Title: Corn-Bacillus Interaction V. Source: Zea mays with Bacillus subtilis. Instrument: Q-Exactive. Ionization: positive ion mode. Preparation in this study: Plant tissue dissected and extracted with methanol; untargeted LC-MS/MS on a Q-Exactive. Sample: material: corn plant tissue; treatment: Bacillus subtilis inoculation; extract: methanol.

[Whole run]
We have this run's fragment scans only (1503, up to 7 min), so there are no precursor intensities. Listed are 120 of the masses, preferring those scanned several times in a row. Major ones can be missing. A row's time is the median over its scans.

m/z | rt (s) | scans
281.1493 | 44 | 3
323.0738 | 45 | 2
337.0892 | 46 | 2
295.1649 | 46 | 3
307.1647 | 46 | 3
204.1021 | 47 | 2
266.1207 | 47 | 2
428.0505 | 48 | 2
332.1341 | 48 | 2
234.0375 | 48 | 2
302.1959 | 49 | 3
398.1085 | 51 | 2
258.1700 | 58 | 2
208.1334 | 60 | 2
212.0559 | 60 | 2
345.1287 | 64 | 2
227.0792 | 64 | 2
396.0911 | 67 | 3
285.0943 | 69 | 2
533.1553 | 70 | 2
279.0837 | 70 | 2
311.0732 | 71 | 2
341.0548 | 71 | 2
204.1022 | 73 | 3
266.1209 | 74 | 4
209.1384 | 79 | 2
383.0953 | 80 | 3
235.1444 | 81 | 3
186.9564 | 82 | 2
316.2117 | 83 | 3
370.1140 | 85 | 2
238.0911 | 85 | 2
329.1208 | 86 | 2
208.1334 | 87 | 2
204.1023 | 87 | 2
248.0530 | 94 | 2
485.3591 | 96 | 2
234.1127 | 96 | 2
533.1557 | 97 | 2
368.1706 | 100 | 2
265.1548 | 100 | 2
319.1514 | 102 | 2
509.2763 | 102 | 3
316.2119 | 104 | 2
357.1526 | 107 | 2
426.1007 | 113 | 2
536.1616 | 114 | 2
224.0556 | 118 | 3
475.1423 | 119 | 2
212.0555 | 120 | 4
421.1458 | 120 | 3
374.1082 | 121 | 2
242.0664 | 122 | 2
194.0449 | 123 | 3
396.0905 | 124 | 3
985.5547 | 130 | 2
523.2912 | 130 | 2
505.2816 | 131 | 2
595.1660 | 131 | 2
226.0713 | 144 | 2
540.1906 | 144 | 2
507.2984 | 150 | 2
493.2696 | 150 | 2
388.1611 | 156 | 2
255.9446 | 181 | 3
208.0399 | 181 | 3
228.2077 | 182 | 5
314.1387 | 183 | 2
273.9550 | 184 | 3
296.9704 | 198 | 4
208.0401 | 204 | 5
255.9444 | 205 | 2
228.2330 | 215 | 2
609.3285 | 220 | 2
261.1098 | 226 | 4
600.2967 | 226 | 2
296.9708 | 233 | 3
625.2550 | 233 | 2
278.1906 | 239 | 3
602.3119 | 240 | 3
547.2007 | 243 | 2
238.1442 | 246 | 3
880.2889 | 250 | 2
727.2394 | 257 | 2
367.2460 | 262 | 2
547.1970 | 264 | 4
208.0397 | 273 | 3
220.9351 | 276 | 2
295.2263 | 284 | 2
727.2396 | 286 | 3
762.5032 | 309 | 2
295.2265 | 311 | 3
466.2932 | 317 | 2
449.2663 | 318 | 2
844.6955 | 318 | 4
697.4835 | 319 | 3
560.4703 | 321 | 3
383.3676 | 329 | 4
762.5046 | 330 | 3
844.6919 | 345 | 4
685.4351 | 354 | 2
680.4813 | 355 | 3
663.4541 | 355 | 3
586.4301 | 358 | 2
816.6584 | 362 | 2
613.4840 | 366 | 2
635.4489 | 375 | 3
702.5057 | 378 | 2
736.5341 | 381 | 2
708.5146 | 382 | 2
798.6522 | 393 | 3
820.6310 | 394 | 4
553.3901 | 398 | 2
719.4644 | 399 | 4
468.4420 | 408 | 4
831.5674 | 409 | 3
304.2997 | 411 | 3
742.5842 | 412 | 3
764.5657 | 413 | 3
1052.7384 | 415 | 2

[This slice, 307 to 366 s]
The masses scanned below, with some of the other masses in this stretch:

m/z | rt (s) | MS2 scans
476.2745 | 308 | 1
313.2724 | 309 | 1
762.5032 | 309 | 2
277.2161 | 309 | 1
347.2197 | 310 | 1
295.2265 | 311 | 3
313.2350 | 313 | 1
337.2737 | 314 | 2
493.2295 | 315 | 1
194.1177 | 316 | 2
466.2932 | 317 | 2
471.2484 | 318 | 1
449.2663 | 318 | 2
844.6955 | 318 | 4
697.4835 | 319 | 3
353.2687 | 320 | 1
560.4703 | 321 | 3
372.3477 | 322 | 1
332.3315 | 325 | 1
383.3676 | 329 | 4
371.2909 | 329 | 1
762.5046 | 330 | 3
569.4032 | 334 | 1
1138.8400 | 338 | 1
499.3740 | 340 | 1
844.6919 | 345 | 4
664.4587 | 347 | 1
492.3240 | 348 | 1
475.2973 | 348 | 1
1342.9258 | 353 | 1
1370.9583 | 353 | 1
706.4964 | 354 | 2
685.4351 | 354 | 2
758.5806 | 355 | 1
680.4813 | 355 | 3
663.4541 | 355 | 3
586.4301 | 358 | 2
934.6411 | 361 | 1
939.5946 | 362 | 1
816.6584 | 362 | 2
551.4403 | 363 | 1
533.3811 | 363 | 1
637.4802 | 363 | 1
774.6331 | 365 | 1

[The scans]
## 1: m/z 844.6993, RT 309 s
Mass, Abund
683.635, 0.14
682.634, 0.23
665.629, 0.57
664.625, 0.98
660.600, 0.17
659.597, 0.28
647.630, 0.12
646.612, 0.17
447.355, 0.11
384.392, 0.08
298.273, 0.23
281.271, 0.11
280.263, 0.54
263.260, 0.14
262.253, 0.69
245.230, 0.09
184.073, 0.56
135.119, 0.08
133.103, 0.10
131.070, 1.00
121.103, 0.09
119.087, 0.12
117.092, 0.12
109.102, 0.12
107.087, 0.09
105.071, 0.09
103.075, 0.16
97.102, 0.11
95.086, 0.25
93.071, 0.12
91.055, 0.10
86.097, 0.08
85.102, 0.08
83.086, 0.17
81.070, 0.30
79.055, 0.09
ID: Small ions: 131.070 C6H11O3+, 103.075 C5H11O2+, 95.086 C7H11+, 91.055 C7H7+, 85.102 C6H13+, 83.086 C6H11+, 81.070 C6H9+, 79.055 C6H7+.

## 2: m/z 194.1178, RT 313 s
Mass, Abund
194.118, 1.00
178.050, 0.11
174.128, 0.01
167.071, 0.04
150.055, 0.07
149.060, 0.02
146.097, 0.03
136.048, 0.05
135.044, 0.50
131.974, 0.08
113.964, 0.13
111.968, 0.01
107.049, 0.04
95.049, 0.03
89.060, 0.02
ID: Ion C11H16NO2+, likely [M+H]+ of C11H15NO2; structure open. Confidence 0.73.
Peak formulas, by exact mass:
- 194.118 = C11H16NO2+ precursor
- 150.055 = C8H8NO2+
- 146.097 = C10H12N+
- 135.044 = C8H7O2+
- 107.049 = C7H7O+
- 95.049 = C6H7O+

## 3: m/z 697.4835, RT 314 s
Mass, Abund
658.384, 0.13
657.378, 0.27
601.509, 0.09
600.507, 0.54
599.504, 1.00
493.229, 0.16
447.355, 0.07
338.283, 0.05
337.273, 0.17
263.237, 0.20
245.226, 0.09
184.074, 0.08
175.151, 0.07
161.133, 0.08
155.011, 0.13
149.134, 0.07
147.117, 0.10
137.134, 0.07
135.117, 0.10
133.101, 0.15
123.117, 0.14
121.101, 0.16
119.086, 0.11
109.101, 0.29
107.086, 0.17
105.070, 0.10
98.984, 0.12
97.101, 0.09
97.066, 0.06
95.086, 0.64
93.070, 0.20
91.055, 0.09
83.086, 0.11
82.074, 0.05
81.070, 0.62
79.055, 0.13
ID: Tentatively the lipid PA 36:4 (C39H69O8P, [M+H]+). Confidence 0.57.
Peak formulas, by exact mass:
- 599.504 = C39H67O4+
- 337.273 = C21H37O3+
- 263.237 = C18H31O+
- 245.226 = C18H29+
- 161.133 = C12H17+
- 155.011 = C3H8O5P+
- 147.117 = C11H15+
- 135.117 = C10H15+
- 133.101 = C10H13+
- 123.117 = C9H15+
- 121.101 = C9H13+
- 119.086 = C9H11+
- 109.101 = C8H13+
- 107.086 = C8H11+
- 105.070 = C8H9+
- 98.984 = H4O4P+
- 97.101 = C7H13+
- 95.086 = C7H11+
- 93.070 = C7H9+
- 91.055 = C7H7+
- 83.086 = C6H11+
- 81.070 = C6H9+
- 79.055 = C6H7+

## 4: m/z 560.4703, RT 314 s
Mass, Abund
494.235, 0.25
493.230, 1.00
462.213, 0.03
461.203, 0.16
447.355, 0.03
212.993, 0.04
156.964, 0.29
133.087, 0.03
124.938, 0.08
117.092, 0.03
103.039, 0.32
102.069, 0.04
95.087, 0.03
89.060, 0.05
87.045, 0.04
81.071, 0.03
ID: Tentative composition C32H66NO4S+. A better scan would help confirm this. Some main peaks are unassigned, so the spectrum may be mixed.

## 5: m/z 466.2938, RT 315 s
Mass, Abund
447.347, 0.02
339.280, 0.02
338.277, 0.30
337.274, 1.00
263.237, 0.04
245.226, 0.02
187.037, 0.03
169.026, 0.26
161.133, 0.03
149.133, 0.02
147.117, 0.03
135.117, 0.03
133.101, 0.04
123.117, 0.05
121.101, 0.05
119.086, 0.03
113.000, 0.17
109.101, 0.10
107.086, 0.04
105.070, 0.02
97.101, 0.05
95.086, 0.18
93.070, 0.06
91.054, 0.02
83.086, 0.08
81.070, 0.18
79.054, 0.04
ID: [M+NH4]+ of C22H41O7P; a weak lead is CCCCCC=CCC=CCCCCCCCC(=O)OCC(O)COP(=O)(O)OC or something close to it. Confidence 0.52.
Peak formulas, by exact mass:
- 337.274 = C21H37O3+
- 263.237 = C18H31O+
- 169.026 = C4H10O5P+
- 123.117 = C9H15+
- 121.101 = C9H13+
- 113.000 = CH6O4P+
- 109.101 = C8H13+
- 107.086 = C8H11+
- 97.101 = C7H13+
- 95.086 = C7H11+
- 93.070 = C7H9+
- 83.086 = C6H11+
- 81.070 = C6H9+

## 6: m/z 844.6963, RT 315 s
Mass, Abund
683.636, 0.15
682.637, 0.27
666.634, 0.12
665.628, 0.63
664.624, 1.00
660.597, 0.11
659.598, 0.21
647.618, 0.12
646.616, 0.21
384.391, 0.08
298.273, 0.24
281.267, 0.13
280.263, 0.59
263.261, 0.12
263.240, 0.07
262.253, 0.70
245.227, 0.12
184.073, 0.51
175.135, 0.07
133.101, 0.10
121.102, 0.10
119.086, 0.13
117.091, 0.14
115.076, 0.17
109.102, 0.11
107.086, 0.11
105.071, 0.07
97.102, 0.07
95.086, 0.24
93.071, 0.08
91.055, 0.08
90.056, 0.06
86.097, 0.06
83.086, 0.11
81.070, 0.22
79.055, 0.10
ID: Small ions: 133.101 C10H13+, 121.102 C9H13+, 119.086 C9H11+, 117.091 C6H13O2+, 115.076 C6H11O2+, 109.102 C8H13+, 107.086 C8H11+, 95.086 C7H11+, 86.097 C5H12N+, 83.086 C6H11+, 81.070 C6H9+, 79.055 C6H7+.

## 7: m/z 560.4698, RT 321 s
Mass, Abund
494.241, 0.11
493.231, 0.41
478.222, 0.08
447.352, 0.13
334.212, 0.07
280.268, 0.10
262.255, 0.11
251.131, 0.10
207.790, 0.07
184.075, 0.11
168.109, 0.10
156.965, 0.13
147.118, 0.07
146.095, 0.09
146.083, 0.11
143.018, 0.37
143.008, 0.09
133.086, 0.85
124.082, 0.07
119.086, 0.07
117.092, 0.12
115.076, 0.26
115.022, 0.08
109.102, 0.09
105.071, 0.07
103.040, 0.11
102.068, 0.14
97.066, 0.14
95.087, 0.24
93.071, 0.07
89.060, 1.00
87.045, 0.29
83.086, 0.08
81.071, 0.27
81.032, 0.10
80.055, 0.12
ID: Tentative composition C32H66NO4S+. A better scan would help confirm this. Confidence 0.72.
Peak formulas, by exact mass:
- 447.352 = C25H51O4S+
- 251.131 = C11H23O4S+
- 119.086 = C9H11+
- 115.076 = C6H11O2+
- 115.022 = C5H7OS+
- 109.102 = C8H13+
- 105.071 = C8H9+
- 103.040 = C4H7O3+
- 97.066 = C6H9O+
- 95.087 = C7H11+
- 93.071 = C7H9+
- 87.045 = C4H7O2+
- 83.086 = C6H11+
- 81.071 = C6H9+
Chance of each structure for C32H62O4S [M+NH4]+:
- dodecyl 3-(3-oxo-3-tetradecoxypropyl)sulfanylpropanoate, CCCCCCCCCCCCCCOC(=O)CCSCCC(=O)OCCCCCCCCCCCC, p=41%
- not listed, p=59%

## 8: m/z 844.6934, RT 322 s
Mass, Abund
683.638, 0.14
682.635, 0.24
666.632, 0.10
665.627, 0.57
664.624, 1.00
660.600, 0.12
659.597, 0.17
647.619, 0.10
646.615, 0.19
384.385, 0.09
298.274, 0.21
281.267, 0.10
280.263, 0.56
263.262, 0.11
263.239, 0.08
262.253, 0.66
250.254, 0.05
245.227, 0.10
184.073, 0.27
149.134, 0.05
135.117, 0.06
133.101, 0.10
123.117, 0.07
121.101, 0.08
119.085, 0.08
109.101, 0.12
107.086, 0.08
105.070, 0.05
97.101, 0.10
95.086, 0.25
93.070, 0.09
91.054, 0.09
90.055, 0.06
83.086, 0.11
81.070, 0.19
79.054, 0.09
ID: Tentatively the lipid HexCer 42:1;O4 (C48H93NO10, [M+H]+). Confidence 0.61.
Peak formulas, by exact mass:
- 683.638 = C46H83O3+
- 682.635 = C42H84NO5+
- 664.624 = C42H82NO4+
- 646.615 = C42H80NO3+
- 384.385 = C24H50NO2+
- 298.274 = C18H36NO2+
- 280.263 = C18H34NO+
- 262.253 = C18H32N+
- 250.254 = C17H32N+
- 245.227 = C18H29+
- 135.117 = C10H15+
- 133.101 = C10H13+
- 123.117 = C9H15+
- 121.101 = C9H13+
- 119.085 = C9H11+
- 109.101 = C8H13+
- 107.086 = C8H11+
- 105.070 = C8H9+
- 97.101 = C7H13+
- 95.086 = C7H11+
- 93.070 = C7H9+
- 91.054 = C7H7+
- 90.055 = C3H8NO2+
- 83.086 = C6H11+
- 81.070 = C6H9+
- 79.054 = C6H7+

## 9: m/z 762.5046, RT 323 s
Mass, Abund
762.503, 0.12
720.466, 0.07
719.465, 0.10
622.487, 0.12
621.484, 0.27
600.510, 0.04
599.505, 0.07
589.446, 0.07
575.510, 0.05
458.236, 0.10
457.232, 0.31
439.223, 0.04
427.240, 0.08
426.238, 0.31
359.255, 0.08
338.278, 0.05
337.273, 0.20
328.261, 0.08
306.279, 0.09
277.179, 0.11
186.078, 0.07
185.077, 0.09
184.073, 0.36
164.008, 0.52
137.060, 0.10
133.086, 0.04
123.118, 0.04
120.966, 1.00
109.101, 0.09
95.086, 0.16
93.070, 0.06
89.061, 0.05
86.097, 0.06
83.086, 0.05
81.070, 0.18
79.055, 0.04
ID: Ion formula C41H74NNaO8P+; adduct and structure open. Confidence 0.92. Class: Glycerophospholipids. A better scan would help confirm this.
Peak formulas, by exact mass:
- 762.503 = C41H74NNaO8P+ precursor
- 719.465 = C39H69NaO8P+
- 621.484 = C39H66NaO4+
- 599.505 = C39H67O4+
- 457.232 = C21H39NaO7P+
- 426.238 = C20H38NNaO5P+
- 359.255 = C21H36NaO3+
- 337.273 = C21H37O3+
- 328.261 = C20H35NNaO+
- 306.279 = C20H36NO+
- 277.179 = C17H25O3+
- 164.008 = C2H8NNaO4P+
- 137.060 = C8H9O2+
- 109.101 = C8H13+
- 95.086 = C7H11+
- 93.070 = C7H9+
- 86.097 = C5H12N+
- 83.086 = C6H11+
- 81.070 = C6H9+
- 79.055 = C6H7+

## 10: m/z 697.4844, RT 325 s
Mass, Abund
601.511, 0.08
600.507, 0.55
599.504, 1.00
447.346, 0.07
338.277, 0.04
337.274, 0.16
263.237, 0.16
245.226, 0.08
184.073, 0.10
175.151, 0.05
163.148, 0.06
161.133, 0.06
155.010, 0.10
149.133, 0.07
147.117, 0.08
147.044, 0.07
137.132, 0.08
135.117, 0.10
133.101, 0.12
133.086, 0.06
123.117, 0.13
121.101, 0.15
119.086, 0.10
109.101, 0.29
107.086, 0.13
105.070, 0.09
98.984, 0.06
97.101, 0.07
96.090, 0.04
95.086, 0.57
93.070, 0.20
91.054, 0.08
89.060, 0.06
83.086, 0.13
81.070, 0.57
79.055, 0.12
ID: Tentatively the lipid PA 36:4 (C39H69O8P, [M+H]+). Confidence 0.57.
Peak formulas, by exact mass:
- 599.504 = C39H67O4+
- 447.346 = C28H47O4+
- 337.274 = C21H37O3+
- 263.237 = C18H31O+
- 245.226 = C18H29+
- 163.148 = C12H19+
- 161.133 = C12H17+
- 155.010 = C3H8O5P+
- 149.133 = C11H17+
- 147.117 = C11H15+
- 147.044 = C9H7O2+
- 137.132 = C10H17+
- 135.117 = C10H15+
- 133.101 = C10H13+
- 123.117 = C9H15+
- 121.101 = C9H13+
- 119.086 = C9H11+
- 109.101 = C8H13+
- 107.086 = C8H11+
- 105.070 = C8H9+
- 98.984 = H4O4P+
- 97.101 = C7H13+
- 95.086 = C7H11+
- 93.070 = C7H9+
- 91.054 = C7H7+
- 83.086 = C6H11+
- 81.070 = C6H9+
- 79.055 = C6H7+

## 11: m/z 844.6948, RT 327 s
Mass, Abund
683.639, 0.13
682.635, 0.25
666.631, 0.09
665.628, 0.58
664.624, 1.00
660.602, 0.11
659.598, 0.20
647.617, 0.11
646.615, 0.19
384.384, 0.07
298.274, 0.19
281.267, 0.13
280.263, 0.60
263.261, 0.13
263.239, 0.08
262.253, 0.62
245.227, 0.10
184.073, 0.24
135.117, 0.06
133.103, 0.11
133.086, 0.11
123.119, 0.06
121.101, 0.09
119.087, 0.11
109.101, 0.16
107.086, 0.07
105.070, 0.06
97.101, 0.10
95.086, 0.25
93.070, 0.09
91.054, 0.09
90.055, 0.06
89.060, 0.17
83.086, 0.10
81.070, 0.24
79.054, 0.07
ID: Small ions: 135.117 C10H15+, 133.086 C6H13O3+, 121.101 C9H13+, 109.101 C8H13+, 107.086 C8H11+, 105.070 C8H9+, 97.101 C7H13+, 95.086 C7H11+, 93.070 C7H9+, 91.054 C7H7+, 90.055 C3H8NO2+, 89.060 C4H9O2+, 83.086 C6H11+, 81.070 C6H9+, 79.054 C6H7+. Often a marker: 89.060 (polyethylene glycol unit); isomers are possible.

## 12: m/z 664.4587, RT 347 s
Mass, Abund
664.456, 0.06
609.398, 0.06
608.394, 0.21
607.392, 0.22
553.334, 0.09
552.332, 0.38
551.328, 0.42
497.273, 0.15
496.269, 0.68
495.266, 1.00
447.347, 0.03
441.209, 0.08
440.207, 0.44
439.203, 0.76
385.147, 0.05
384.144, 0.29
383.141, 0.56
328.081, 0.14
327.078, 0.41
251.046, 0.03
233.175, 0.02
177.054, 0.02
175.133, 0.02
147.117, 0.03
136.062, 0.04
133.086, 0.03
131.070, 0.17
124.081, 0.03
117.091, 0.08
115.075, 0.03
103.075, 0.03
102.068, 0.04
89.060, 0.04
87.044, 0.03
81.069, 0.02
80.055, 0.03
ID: Likely Tris(2,4-di-tert-butylphenyl)phosphate, CC(C)(C)c1ccc(OP(=O)(Oc2ccc(C(C)(C)C)cc2C(C)(C)C)Oc2ccc(C(C)(C)C)cc2C(C)(C)C)c(C(C)(C)C)c1 (C42H63O4P, [M+H]+). Confidence 0.77. Class: Organic phosphoric acids and derivatives. What was isolated is the M+1 isotope of that ion.

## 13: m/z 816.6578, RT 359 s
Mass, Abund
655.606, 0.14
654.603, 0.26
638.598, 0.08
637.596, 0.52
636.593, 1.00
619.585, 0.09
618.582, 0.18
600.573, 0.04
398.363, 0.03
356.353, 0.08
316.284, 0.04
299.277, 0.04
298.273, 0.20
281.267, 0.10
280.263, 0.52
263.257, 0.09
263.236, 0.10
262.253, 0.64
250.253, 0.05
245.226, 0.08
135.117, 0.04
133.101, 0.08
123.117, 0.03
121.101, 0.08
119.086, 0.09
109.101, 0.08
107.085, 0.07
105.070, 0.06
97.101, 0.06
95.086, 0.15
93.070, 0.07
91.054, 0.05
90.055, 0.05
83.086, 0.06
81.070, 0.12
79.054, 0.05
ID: Ion C46H90NO10+, likely [M+H]+ of C46H89NO10; structure open. Confidence 0.85.
Peak formulas, by exact mass:
- 655.606 = C44H79O3+
- 654.603 = C40H80NO5+
- 636.593 = C40H78NO4+
- 618.582 = C40H76NO3+
- 356.353 = C22H46NO2+
- 298.273 = C18H36NO2+
- 280.263 = C18H34NO+
- 263.236 = C18H31O+
- 262.253 = C18H32N+
- 250.253 = C17H32N+
- 245.226 = C18H29+
- 135.117 = C10H15+
- 133.101 = C10H13+
- 121.101 = C9H13+
- 119.086 = C9H11+
- 109.101 = C8H13+
- 107.085 = C8H11+
- 105.070 = C8H9+
- 97.101 = C7H13+
- 95.086 = C7H11+
- 93.070 = C7H9+
- 91.054 = C7H7+
- 90.055 = C3H8NO2+
- 83.086 = C6H11+
- 81.070 = C6H9+
- 79.054 = C6H7+

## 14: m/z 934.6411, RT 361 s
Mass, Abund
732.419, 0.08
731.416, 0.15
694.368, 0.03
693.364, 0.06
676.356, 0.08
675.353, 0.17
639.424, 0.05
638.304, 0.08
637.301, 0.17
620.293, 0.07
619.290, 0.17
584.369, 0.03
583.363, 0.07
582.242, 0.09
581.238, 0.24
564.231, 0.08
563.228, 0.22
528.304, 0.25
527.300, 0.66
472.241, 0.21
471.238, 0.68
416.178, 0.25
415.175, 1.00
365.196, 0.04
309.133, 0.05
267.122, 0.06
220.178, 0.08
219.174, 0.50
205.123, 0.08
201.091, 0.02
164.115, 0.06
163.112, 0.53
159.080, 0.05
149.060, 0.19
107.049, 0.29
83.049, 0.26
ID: Likely CC(C)(C)c1cc(CCC(=O)OCC(CO)(COC(=O)CCc2cc(C(C)(C)C)c(O)c(C(C)(C)C)c2)COC(=O)CCc2cc(C(C)(C)C)c(O)c(C(C)(C)C)c2)cc(C(C)(C)C)c1O (C56H84O10, [M+NH4]+). Confidence 0.75.
Peak formulas, by exact mass:
- 693.364 = C40H53O10+
- 639.424 = C39H59O7+
- 637.301 = C36H45O10+
- 583.363 = C35H51O7+
- 581.238 = C32H37O10+
- 527.300 = C31H43O7+
- 471.238 = C27H35O7+
- 415.175 = C23H27O7+
- 365.196 = C20H29O6+
- 309.133 = C16H21O6+
- 267.122 = C14H19O5+
- 219.174 = C15H23O+ from *Cc1cc(C(C)(C)C)c(O)c(C(C)(C)C)c1
- 205.123 = C13H17O2+
- 163.112 = C11H15O+
- 159.080 = C11H11O+
- 149.060 = C9H9O2+
- 107.049 = C7H7O+ hydroxybenzyl
- 83.049 = C5H7O+
Chance of each structure for C56H84O10 [M+NH4]+:
- CC(C)(C)c1cc(CCC(=O)OCC(CO)(COC(=O)CCc2cc(C(C)(C)C)c(O)c(C(C)(C)C)c2)COC(=O)CCc2cc(C(C)(C)C)c(O)c(C(C)(C)C)c2)cc(C(C)(C)C)c1O, p=75%
- not listed, p=25%

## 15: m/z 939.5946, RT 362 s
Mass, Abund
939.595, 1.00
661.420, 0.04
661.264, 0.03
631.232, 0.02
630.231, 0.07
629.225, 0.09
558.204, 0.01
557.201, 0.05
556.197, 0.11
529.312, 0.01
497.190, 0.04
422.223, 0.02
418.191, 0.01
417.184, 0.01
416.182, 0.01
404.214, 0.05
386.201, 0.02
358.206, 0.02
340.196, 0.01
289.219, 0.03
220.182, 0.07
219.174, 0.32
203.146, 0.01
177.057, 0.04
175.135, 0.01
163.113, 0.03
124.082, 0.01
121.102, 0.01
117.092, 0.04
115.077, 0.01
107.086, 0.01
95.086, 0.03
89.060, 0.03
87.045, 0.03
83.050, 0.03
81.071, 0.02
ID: Elutes with scan 14, and together they fit one molecule, C56H84O10, as [M+NH4]+ there and [M+Na]+ here. Without that clue: Tentatively the lipid PI 42:6 (C51H87O13P, [M+H]+). A better scan would help confirm this. Confidence 0.69.
Peak formulas, by exact mass:
- 939.595 = C51H88O13P+ precursor
- 661.420 = C38H62O7P+
- 404.214 = C30H28O+•
- 220.182 = C15H24O+•
- 219.174 = C15H23O+
- 95.086 = C7H11+
- 87.045 = C4H7O2+
- 83.050 = C5H7O+
- 81.071 = C6H9+

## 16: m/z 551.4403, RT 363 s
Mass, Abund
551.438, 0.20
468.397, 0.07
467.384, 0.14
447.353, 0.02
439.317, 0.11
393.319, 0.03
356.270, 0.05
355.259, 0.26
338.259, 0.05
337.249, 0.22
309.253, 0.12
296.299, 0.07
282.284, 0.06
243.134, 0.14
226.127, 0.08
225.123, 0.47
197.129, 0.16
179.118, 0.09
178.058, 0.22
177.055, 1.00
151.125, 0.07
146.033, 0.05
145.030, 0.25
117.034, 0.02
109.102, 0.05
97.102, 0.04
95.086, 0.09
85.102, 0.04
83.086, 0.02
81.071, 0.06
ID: Tentative composition C32H59N2O5+. A better scan would help confirm this. Confidence 0.73.
Peak formulas, by exact mass:
- 551.438 = C32H59N2O5+ precursor
- 467.384 = C27H51N2O4+
- 439.317 = C24H43N2O5+
- 355.259 = C19H35N2O4+
- 337.249 = C19H33N2O3+
- 309.253 = C18H33N2O2+
- 243.134 = C11H19N2O4+
- 225.123 = C11H17N2O3+
- 197.129 = C10H17N2O2+
- 179.118 = C10H15N2O+
- 177.055 = C10H9O3+
- 97.102 = C7H13+
- 95.086 = C7H11+
- 85.102 = C6H13+
- 81.071 = C6H9+

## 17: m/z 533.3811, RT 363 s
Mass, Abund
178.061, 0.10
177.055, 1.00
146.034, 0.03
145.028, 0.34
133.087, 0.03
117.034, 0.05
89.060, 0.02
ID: Likely COc1cc(C=CC(=O)OCCCCCCCCCCCCCCCCCCCCCC(=O)O)ccc1O or a close isomer (C32H52O6, [M+H]+). Confidence 0.71. Class: Cinnamic acids and derivatives.
Peak formulas, by exact mass:
- 177.055 = C10H9O3+
- 145.028 = C9H5O2+
- 117.034 = C8H5O+

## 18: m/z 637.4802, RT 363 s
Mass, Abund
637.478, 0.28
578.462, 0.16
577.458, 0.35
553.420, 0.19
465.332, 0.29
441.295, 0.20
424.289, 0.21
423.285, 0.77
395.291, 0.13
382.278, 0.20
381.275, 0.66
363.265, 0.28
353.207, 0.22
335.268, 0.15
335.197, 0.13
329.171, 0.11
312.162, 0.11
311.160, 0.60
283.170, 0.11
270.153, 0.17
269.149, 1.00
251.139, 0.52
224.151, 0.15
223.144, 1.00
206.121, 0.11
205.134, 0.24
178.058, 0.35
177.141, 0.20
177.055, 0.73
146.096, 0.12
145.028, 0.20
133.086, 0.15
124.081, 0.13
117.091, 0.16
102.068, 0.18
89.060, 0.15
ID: Precursor loses C2H4O2 to 577.458. Small ions: 146.096 C10H12N+, 133.086 C6H13O3+, 117.091 C6H13O2+, 89.060 C4H9O2+. Often a marker: 89.060 (polyethylene glycol unit); isomers are possible.

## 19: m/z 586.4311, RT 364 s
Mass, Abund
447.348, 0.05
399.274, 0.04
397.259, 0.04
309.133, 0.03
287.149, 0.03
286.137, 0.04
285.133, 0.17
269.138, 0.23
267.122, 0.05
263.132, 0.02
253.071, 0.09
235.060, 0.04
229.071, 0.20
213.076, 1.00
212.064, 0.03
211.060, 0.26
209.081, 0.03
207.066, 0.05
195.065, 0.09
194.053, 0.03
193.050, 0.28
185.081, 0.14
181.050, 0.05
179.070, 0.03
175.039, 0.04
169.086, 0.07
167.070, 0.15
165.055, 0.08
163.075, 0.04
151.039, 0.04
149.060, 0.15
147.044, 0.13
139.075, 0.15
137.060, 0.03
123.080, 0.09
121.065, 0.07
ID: Tentative composition C32H60NO8+. Confidence 0.59.
Peak formulas, by exact mass:
- 399.274 = C22H39O6+
- 285.133 = C14H21O6+
- 269.138 = C14H21O5+
- 267.122 = C14H19O5+
- 253.071 = C12H13O6+
- 229.071 = C10H13O6+
- 213.076 = C10H13O5+
- 211.060 = C10H11O5+
- 207.066 = C11H11O4+
- 195.065 = C10H11O4+
- 193.050 = C10H9O4+
- 185.081 = C9H13O4+
- 181.050 = C9H9O4+
- 175.039 = C10H7O3+
- 169.086 = C9H13O3+
- 167.070 = C9H11O3+
- 165.055 = C9H9O3+
- 149.060 = C9H9O2+
- 147.044 = C9H7O2+
- 139.075 = C8H11O2+
- 123.080 = C8H11O+
- 121.065 = C8H9O+

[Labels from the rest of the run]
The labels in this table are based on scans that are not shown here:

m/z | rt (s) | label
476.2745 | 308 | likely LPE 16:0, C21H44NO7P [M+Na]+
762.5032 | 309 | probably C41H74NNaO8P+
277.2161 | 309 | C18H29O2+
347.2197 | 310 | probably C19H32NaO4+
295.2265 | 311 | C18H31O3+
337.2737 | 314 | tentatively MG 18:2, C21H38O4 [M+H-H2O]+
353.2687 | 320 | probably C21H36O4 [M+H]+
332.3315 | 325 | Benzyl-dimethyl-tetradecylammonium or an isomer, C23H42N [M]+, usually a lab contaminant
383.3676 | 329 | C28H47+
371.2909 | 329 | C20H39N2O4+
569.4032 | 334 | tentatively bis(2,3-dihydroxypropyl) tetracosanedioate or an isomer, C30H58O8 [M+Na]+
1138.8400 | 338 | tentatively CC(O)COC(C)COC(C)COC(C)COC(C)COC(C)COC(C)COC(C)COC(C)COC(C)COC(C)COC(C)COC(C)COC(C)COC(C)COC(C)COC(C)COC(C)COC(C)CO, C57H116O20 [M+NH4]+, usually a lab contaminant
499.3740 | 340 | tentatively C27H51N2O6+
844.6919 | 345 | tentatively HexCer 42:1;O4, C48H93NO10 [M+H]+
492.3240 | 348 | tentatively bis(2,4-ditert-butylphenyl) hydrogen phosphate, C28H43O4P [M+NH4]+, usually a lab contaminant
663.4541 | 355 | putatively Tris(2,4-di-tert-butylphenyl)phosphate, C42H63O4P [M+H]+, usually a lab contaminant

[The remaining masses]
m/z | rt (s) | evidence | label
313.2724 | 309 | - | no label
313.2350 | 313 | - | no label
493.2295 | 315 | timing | probably [M+2Na-H]+ of the molecule that gives 466.2932 (tentatively CCCCCC=CCC=CCCCCCCCC(=O)OCC(O)COP(=O)(O)OC or an isomer)
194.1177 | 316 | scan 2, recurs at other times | probably C11H15NO2 [M+H]+ (perhaps background, or a peak's tail)
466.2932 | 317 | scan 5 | tentatively CCCCCC=CCC=CCCCCCCCC(=O)OCC(O)COP(=O)(O)OC or an isomer, C22H41O7P [M+NH4]+
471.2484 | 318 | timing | probably [M+Na]+ of the molecule that gives 466.2932 (tentatively CCCCCC=CCC=CCCCCCCCC(=O)OCC(O)COP(=O)(O)OC or an isomer)
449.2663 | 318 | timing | probably [M+H]+ of the molecule that gives 466.2932 (tentatively CCCCCC=CCC=CCCCCCCCC(=O)OCC(O)COP(=O)(O)OC or an isomer)
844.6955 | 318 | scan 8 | tentatively HexCer 42:1;O4, C48H93NO10 [M+H]+
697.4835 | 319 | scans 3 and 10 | tentatively PA 36:4, C39H69O8P [M+H]+
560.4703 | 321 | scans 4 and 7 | tentatively C32H66NO4S+ (the spectrum may be mixed)
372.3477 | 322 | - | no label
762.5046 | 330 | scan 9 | probably C41H74NNaO8P+
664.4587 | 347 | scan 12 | perhaps an isotope peak of C42H64O4P+
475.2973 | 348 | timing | probably [M+H]+ of the molecule that gives 492.3240 (C28H43O4P), usually a lab contaminant
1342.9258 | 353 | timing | probably [2M+NH4]+ of the molecule that gives 663.4541 (putatively Tris(2,4-di-tert-butylphenyl)phosphate), usually a lab contaminant
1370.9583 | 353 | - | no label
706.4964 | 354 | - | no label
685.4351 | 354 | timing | probably [M+Na]+ of the molecule that gives 663.4541 (putatively Tris(2,4-di-tert-butylphenyl)phosphate), usually a lab contaminant
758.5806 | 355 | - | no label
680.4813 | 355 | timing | probably [M+NH4]+ of the molecule that gives 663.4541 (putatively Tris(2,4-di-tert-butylphenyl)phosphate), usually a lab contaminant
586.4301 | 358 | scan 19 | tentatively C32H60NO8+
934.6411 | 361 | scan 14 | likely CC(C)(C)c1cc(CCC(=O)OCC(CO)(COC(=O)CCc2cc(C(C)(C)C)c(O)c(C(C)(C)C)c2)COC(=O)CCc2cc(C(C)(C)C)c(O)c(C(C)(C)C)c2)cc(C(C)(C)C)c1O, C56H84O10 [M+NH4]+, usually a lab contaminant
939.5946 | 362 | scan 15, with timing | tentatively PI 42:6, C51H87O13P [M+H]+, though it may just be [M+Na]+ of the molecule that gives 934.6411 (C56H84O10), usually a lab contaminant
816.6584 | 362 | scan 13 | probably C46H89NO10 [M+H]+
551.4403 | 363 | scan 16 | tentatively C32H59N2O5+
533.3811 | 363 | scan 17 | likely COc1cc(C=CC(=O)OCCCCCCCCCCCCCCCCCCCCCC(=O)O)ccc1O or an isomer, C32H52O6 [M+H]+
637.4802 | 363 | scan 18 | no label
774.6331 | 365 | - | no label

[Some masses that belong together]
- At 317 s, 4 masses probably come from one molecule, tentatively CCCCCC=CCC=CCCCCCCCC(=O)OCC(O)COP(=O)(O)OC or an isomer (C22H41O7P): 466.2932 [M+NH4]+, 449.2663 [M+H]+, 471.2484 [M+Na]+ and 493.2295 [M+2Na-H]+.
- At 348 s, 2 masses probably come from one molecule, tentatively bis(2,4-ditert-butylphenyl) hydrogen phosphate (C28H43O4P), usually a lab contaminant: 492.3240 [M+NH4]+ and 475.2973 [M+H]+.
- At 355 s, 4 masses probably come from one molecule, putatively Tris(2,4-di-tert-butylphenyl)phosphate (C42H63O4P), usually a lab contaminant: 663.4541 [M+H]+, 685.4351 [M+Na]+, 680.4813 [M+NH4]+ and 1342.9258 [2M+NH4]+.